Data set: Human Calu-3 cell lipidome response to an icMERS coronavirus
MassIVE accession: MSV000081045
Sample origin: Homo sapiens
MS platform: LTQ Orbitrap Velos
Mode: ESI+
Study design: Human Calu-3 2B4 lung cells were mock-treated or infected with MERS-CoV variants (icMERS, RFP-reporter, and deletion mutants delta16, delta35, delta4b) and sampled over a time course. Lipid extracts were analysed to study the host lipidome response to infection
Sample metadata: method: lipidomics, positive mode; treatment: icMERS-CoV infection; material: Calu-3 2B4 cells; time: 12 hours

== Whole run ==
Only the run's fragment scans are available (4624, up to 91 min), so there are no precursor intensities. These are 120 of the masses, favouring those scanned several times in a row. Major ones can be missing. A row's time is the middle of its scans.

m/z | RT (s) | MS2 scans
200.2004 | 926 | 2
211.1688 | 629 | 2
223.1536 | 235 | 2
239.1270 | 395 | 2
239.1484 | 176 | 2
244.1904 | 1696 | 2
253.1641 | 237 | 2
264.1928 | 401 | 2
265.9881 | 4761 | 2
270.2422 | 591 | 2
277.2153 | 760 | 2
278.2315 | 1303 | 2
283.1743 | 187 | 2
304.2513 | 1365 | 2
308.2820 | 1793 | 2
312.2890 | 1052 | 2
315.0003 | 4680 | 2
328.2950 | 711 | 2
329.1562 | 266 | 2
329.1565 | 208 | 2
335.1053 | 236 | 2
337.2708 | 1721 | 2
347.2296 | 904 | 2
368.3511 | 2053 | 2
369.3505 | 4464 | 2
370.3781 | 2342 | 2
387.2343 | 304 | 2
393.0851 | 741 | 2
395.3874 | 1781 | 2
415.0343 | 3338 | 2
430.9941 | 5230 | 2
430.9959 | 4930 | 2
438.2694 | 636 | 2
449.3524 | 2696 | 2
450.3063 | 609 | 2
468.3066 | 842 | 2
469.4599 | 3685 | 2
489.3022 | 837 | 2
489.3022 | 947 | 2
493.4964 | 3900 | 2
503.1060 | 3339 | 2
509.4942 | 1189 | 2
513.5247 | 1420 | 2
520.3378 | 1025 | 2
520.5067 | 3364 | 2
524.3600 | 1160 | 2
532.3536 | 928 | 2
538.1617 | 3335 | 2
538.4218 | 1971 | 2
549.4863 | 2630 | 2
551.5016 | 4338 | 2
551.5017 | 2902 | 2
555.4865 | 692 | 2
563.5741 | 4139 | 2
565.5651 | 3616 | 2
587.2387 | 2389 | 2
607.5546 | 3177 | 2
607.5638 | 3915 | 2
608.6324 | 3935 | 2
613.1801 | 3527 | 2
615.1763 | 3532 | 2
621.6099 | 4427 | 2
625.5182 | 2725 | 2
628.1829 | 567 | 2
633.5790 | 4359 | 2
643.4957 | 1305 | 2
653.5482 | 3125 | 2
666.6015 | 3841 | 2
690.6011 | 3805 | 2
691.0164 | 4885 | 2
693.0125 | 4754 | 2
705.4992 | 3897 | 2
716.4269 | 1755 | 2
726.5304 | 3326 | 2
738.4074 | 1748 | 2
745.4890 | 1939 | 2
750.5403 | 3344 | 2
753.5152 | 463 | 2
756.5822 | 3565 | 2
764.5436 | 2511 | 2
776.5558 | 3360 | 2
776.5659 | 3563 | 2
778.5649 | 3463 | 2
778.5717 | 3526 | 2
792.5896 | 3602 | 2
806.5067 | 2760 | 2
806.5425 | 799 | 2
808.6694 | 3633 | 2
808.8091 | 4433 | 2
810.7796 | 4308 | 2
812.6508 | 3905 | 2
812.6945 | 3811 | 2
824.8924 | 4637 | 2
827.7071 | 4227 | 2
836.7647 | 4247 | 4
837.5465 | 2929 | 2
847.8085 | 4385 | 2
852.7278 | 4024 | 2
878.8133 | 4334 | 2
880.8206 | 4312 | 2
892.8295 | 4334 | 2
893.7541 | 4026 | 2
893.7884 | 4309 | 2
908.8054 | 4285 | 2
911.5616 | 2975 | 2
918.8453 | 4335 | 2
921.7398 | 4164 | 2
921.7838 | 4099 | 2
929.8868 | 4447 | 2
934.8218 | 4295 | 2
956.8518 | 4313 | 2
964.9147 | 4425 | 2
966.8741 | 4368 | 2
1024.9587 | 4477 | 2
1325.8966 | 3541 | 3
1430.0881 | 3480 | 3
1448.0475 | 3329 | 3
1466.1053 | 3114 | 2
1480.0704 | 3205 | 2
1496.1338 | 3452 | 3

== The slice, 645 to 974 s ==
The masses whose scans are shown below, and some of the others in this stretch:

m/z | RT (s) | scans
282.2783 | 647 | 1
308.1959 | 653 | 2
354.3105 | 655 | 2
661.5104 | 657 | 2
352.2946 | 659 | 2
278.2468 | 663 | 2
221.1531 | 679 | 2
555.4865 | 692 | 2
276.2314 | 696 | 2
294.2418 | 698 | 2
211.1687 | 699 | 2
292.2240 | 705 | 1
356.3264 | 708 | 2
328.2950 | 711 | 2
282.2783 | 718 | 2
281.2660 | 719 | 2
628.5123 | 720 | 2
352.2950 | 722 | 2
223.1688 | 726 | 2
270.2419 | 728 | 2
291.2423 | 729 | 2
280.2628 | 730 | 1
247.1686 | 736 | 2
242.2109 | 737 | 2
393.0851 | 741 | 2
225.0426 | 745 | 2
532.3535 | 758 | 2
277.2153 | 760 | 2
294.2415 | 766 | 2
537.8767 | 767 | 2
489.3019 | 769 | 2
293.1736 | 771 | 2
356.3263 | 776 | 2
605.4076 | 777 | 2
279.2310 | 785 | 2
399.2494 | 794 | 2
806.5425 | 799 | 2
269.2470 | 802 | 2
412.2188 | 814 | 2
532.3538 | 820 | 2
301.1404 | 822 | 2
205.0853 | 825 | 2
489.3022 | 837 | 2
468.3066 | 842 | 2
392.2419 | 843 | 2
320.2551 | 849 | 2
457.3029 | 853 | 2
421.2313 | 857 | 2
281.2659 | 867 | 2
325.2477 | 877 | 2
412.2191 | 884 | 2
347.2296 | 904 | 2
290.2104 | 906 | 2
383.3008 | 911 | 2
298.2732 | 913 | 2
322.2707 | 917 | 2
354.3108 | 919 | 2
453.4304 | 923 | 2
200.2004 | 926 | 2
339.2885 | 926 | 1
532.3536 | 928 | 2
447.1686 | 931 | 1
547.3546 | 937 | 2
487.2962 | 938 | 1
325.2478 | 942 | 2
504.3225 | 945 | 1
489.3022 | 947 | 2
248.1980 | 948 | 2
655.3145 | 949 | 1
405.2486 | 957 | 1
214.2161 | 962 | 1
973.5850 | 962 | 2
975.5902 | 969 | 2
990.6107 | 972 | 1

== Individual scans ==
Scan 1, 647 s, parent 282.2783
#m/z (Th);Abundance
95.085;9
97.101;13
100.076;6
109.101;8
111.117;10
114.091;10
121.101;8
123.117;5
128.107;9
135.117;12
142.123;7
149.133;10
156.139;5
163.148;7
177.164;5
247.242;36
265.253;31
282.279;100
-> Neutral losses: H3N (ammonia) to 265.253. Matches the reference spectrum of FA 18:1 amide: C18H35NO, ion [M+H]+. Compound class: fatty acid amide.

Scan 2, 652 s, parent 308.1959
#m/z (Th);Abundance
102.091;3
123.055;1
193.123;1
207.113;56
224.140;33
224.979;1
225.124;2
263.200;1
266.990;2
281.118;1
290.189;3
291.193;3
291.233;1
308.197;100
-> Assigned ions: 224.140 C11H18N3O2+, 207.113 C11H15N2O2+. Ion C16H26N3O3+, likely [M+H]+ of C16H25N3O3; structure open.

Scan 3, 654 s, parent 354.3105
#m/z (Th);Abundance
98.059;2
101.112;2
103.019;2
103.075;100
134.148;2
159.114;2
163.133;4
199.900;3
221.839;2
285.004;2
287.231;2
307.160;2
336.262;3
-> Reads as siloxane background ion. A better scan would help confirm this.

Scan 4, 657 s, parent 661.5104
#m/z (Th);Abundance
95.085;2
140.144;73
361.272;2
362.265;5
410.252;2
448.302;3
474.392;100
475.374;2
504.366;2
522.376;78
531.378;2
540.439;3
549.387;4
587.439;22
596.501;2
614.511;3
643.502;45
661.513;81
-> Precursor loses H2O to 643.502. Fragments with one fitting formula: 140.144 C9H18N+. Candidate ion formulas, none certain: C37H70N2NaO6+ 0.10. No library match.

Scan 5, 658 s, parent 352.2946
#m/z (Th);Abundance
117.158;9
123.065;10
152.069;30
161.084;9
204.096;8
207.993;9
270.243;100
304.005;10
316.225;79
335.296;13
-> Tentative composition C20H38N3O2+. A better scan would help confirm this.

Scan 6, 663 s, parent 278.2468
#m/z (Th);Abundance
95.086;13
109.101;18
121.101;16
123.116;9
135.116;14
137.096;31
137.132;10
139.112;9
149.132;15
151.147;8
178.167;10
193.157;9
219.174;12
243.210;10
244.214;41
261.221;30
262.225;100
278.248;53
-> Precursor loses NH3 to 261.221, H2O + NH3 to 243.210, C3H9N to 219.174. Tentative composition C18H32NO+.

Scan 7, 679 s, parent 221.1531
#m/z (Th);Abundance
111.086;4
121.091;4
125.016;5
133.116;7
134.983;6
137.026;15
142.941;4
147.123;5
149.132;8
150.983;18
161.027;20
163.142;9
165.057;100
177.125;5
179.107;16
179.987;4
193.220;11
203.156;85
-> Precursor loses C3H6 to 179.107. Ion formula C14H21O2+; adduct and structure open. A better scan would help confirm this. Much of the strong signal is not assigned to this ion.

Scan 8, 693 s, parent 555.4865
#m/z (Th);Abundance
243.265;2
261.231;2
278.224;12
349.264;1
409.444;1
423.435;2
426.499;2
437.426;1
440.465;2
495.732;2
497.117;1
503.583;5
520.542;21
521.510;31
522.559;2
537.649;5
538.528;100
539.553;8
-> Tentative composition C36H63N2O2+. A better scan would help confirm this. Much of the strong signal is not assigned to this ion.

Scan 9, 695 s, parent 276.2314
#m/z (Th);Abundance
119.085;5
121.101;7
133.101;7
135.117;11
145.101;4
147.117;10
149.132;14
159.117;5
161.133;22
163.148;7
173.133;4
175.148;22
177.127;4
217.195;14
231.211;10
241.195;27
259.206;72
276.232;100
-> Assigned ions: 259.206 C18H27O+, 241.195 C18H25+, 175.148 C13H19+, 161.133 C12H17+. Ion formula C18H30NO+; adduct and structure open.

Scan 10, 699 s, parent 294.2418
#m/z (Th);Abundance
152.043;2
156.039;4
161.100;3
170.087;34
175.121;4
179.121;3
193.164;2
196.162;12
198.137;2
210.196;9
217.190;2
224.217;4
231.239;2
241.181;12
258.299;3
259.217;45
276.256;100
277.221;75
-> Tentative composition C18H32NO2+. Much of the strong signal is not assigned to this ion.

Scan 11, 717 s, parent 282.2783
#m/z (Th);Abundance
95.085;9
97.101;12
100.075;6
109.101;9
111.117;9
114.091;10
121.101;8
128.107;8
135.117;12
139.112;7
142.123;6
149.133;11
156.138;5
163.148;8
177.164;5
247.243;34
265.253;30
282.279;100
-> Fragments: 265.253 C18H33O+, 247.243 C18H31+, 97.101 C7H13+. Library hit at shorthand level: FA 18:1 amide | C18H35NO | [M+H]+. Class: fatty acid amide.

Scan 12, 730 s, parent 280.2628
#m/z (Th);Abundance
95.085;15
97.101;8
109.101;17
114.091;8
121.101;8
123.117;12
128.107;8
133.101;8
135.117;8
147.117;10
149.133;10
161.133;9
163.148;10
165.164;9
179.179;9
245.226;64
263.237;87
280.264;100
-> Assigned ions: 263.237 C18H31O+, 245.226 C18H29+, 109.101 C8H13+. Ion formula C18H34NO+; adduct and structure open.

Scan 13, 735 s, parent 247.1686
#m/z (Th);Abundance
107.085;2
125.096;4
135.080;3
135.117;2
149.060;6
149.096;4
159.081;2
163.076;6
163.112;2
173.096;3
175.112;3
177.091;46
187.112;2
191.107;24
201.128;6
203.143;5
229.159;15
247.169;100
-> Peaks explained: 229.159 C16H21O+, 191.107 C12H15O2+, 177.091 C11H13O2+, 149.060 C9H9O2+. Ion formula C16H23O2+; adduct and structure open.
Ranked candidates for C16H22O2 [M+H]+: 3-(4-ethoxyphenyl)-2,2-diethylcyclobutan-1-one, CCOc1ccc(C2CC(=O)C2(CC)CC)cc1 (10%) | something else (90%)

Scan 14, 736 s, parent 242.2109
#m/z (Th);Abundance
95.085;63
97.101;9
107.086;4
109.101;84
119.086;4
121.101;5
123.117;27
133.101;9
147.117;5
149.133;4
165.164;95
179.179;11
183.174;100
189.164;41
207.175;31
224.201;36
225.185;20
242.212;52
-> Fragment formulas: 183.174 C12H23O+, 165.164 C12H21+. Ion formula C14H28NO2+; adduct and structure open.

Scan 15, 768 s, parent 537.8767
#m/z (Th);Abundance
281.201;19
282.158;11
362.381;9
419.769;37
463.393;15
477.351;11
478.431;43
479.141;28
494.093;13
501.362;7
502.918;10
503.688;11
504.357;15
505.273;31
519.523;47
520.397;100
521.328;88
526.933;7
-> Reads as inorganic or metal-containing ion. A better scan would help confirm this.

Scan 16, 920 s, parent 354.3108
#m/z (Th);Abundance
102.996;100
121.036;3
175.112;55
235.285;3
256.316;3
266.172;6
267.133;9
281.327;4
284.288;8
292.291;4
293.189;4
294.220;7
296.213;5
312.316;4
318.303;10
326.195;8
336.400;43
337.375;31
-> Reads as siloxane background ion. A better scan would help confirm this.

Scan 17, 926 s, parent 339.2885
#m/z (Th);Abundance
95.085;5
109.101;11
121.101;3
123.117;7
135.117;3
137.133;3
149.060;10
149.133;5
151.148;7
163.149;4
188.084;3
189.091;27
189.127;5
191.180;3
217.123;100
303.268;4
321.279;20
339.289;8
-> Precursor loses H2O to 321.279. Fragment formulas: 321.279 C21H37O2+, 151.148 C11H19+, 123.117 C9H15+, 109.101 C8H13+. Ion formula C21H39O3+; adduct and structure open. Much of the strong signal is not assigned to this ion.

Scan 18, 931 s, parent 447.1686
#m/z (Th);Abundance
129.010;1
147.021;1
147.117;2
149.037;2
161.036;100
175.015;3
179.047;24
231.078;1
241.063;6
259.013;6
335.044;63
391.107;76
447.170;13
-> Precursor loses C4H8 to 391.107. Candidate ion formulas, none certain: C20H33O7P2+ 0.33. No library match.

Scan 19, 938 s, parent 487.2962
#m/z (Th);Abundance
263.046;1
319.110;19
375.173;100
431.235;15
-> Precursor loses C4H8 to 431.235. Fragment formulas: 431.235 C25H36O4P+, 375.173 C21H28O4P+, 319.110 C17H20O4P+. Tentatively CC(C)(C)c1cc2c(c(C(C)(C)C)c1)OP(=O)(O)Oc1c(cc(C(C)(C)C)cc1C(C)(C)C)C2 (C29H43O4P, [M+H]+). Likely class: Organic phosphoric acids and derivatives.
Ranked candidates for C29H43O4P [M+H]+: CC(C)(C)c1cc2c(c(C(C)(C)C)c1)OP(=O)(O)Oc1c(cc(C(C)(C)C)cc1C(C)(C)C)C2 (54%) | CC(C)(C)c1ccc2c(C(C)(C)C)c1Cc1c(C(C)(C)C)ccc(c1C(C)(C)C)OP(=O)(O)O2 (4%) | COP1(=O)Oc2c(cc(C(C)(C)C)cc2C(C)(C)C)-c2cc(C(C)(C)C)cc(C(C)(C)C)c2O1 (4%) | CC(C)(C)c1cc2c(c(C(C)(C)C)c1)Cc1c(cc(C(C)(C)C)cc1C(C)(C)C)OP(=O)(O)O2 (4%) | something else (34%)

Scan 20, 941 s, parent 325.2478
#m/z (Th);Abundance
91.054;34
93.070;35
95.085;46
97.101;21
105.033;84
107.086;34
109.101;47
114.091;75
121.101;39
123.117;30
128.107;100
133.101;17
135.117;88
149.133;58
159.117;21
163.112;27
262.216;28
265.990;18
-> Tentative composition C18H33N2O3+. A better scan would help confirm this.

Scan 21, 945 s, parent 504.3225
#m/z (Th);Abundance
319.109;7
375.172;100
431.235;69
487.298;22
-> Precursor loses NH3 to 487.298. Assigned product ions: 487.298 C29H44O4P+, 431.235 C25H36O4P+, 375.172 C21H28O4P+, 319.109 C17H20O4P+. Tentative composition C29H47NO4P+.
Ranked candidates for C29H43O4P [M+NH4]+: CC(C)(C)c1cc2c(c(C(C)(C)C)c1)OP(=O)(O)Oc1c(cc(C(C)(C)C)cc1C(C)(C)C)C2 (47%) | something else (53%)

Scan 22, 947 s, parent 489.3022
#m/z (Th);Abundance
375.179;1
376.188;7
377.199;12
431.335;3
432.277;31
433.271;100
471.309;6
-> Tentative composition C29H44O4P+. The selected precursor is its M+2 isotope peak.

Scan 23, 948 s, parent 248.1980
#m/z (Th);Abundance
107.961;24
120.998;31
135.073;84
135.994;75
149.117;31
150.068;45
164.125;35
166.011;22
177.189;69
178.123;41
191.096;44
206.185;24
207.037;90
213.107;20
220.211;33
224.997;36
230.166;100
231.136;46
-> Tentative composition C14H27NNaO+. This ion alone may not settle the call. Much of the strong signal is not assigned to this ion.

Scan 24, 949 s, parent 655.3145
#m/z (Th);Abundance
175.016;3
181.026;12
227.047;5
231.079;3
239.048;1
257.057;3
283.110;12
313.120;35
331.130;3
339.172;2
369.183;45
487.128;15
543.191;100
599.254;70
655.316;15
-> Precursor loses C4H8 to 599.254. Candidate ion formulas, none certain: C40H44N2NaO5+ 0.18. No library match.

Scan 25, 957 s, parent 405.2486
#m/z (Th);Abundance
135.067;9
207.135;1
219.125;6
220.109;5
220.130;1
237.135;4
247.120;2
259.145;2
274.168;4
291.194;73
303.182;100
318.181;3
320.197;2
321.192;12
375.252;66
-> Fragments with one fitting formula: 135.067 C6H7N4+. Candidate ion formulas, none certain: C21H33N4O4+ 0.37. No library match.

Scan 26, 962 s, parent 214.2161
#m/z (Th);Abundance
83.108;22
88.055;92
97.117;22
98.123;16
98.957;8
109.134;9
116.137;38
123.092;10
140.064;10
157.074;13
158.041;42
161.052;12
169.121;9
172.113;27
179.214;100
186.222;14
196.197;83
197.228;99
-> Precursor loses CO to 186.222. Tentative composition C13H28NO+. A better scan would help confirm this. Much of the strong signal is not assigned to this ion.

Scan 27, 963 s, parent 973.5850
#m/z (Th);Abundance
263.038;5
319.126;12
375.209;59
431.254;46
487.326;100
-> Tentative composition C58H87O8P2+. A better scan would help confirm this.

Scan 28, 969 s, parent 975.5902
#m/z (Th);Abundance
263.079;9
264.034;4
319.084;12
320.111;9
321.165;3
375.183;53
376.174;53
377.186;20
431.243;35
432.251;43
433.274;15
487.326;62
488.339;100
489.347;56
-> Tentative composition C58H87O8P2+. The selected precursor is its M+2 isotope peak.

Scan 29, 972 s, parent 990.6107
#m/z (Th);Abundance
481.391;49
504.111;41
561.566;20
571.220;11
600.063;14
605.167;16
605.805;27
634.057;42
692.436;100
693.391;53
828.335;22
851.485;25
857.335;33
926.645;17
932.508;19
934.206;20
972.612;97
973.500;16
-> Tentative composition C58H90NO8P2+. This ion alone may not settle the call.

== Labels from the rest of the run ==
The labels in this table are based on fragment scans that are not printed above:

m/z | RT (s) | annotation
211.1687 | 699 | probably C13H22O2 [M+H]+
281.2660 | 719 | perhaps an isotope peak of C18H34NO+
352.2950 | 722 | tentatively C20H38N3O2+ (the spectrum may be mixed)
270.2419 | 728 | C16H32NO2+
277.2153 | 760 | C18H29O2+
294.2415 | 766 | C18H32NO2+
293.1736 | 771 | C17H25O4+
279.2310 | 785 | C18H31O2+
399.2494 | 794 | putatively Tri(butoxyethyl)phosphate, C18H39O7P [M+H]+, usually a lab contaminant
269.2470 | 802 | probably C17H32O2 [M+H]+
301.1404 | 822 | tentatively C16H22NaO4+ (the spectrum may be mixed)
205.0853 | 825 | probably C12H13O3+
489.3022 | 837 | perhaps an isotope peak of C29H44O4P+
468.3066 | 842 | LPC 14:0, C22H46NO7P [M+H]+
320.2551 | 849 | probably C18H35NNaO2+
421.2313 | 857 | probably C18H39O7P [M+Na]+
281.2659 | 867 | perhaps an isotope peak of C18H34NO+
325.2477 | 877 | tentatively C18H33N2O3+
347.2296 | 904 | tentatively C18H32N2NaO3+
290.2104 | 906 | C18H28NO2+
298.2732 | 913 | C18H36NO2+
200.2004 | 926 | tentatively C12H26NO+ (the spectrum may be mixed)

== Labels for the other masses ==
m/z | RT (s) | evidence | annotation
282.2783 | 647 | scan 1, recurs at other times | putatively FA 18:1 amide, C18H35NO [M+H]+, usually a lab contaminant (perhaps background, or a peak's tail)
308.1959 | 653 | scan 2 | probably C16H25N3O3 [M+H]+
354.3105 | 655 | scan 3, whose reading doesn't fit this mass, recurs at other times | unknown (perhaps background, or a peak's tail)
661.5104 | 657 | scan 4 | unknown
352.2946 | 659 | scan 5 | tentatively C20H38N3O2+
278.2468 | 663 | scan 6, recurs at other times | tentatively C18H32NO+ (perhaps background, or a peak's tail)
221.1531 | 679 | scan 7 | probably C14H21O2+ (the spectrum may be mixed)
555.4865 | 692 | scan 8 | tentatively C36H63N2O2+ (the spectrum may be mixed)
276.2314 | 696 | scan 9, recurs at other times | C18H30NO+ (perhaps background, or a peak's tail)
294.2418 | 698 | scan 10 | tentatively C18H32NO2+ (the spectrum may be mixed)
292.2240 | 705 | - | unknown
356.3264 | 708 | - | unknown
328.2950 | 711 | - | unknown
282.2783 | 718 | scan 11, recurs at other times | putatively FA 18:1 amide, C18H35NO [M+H]+, usually a lab contaminant (perhaps background, or a peak's tail)
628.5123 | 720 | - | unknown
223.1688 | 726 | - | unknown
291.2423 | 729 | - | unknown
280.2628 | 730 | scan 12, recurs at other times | C18H34NO+ (perhaps background, or a peak's tail)
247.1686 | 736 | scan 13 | C16H23O2+
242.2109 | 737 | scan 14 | C14H28NO2+
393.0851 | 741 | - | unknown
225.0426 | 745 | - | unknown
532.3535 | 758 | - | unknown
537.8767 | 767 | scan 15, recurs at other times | probably an inorganic or metal-containing ion (perhaps background, or a peak's tail)
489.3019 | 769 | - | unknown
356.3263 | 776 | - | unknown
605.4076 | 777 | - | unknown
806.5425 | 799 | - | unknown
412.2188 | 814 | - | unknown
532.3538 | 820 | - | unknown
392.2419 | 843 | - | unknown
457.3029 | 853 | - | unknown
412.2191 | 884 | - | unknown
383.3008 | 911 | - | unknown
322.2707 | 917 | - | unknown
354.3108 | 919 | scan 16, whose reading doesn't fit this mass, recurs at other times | unknown (perhaps background, or a peak's tail)
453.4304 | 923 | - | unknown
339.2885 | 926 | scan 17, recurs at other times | probably C21H39O3+ (the spectrum may be mixed) (perhaps background, or a peak's tail)
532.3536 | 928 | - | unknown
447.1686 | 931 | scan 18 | unknown
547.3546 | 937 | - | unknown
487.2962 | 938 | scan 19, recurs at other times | tentatively CC(C)(C)c1cc2c(c(C(C)(C)C)c1)OP(=O)(O)Oc1c(cc(C(C)(C)C)cc1C(C)(C)C)C2, C29H43O4P [M+H]+, usually a lab contaminant (perhaps background, or a peak's tail)
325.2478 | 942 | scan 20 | tentatively C18H33N2O3+
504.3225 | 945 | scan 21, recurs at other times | tentatively C29H47NO4P+ (perhaps background, or a peak's tail)
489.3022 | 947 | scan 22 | perhaps an isotope peak of C29H44O4P+
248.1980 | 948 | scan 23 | tentatively C14H27NNaO+ (the spectrum may be mixed)
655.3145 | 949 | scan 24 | unknown
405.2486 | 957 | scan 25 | unknown
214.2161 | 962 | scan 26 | tentatively C13H28NO+ (the spectrum may be mixed)
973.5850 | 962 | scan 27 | tentatively C58H87O8P2+
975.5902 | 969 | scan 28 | perhaps an isotope peak of C58H87O8P2+
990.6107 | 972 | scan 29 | tentatively C58H90NO8P2+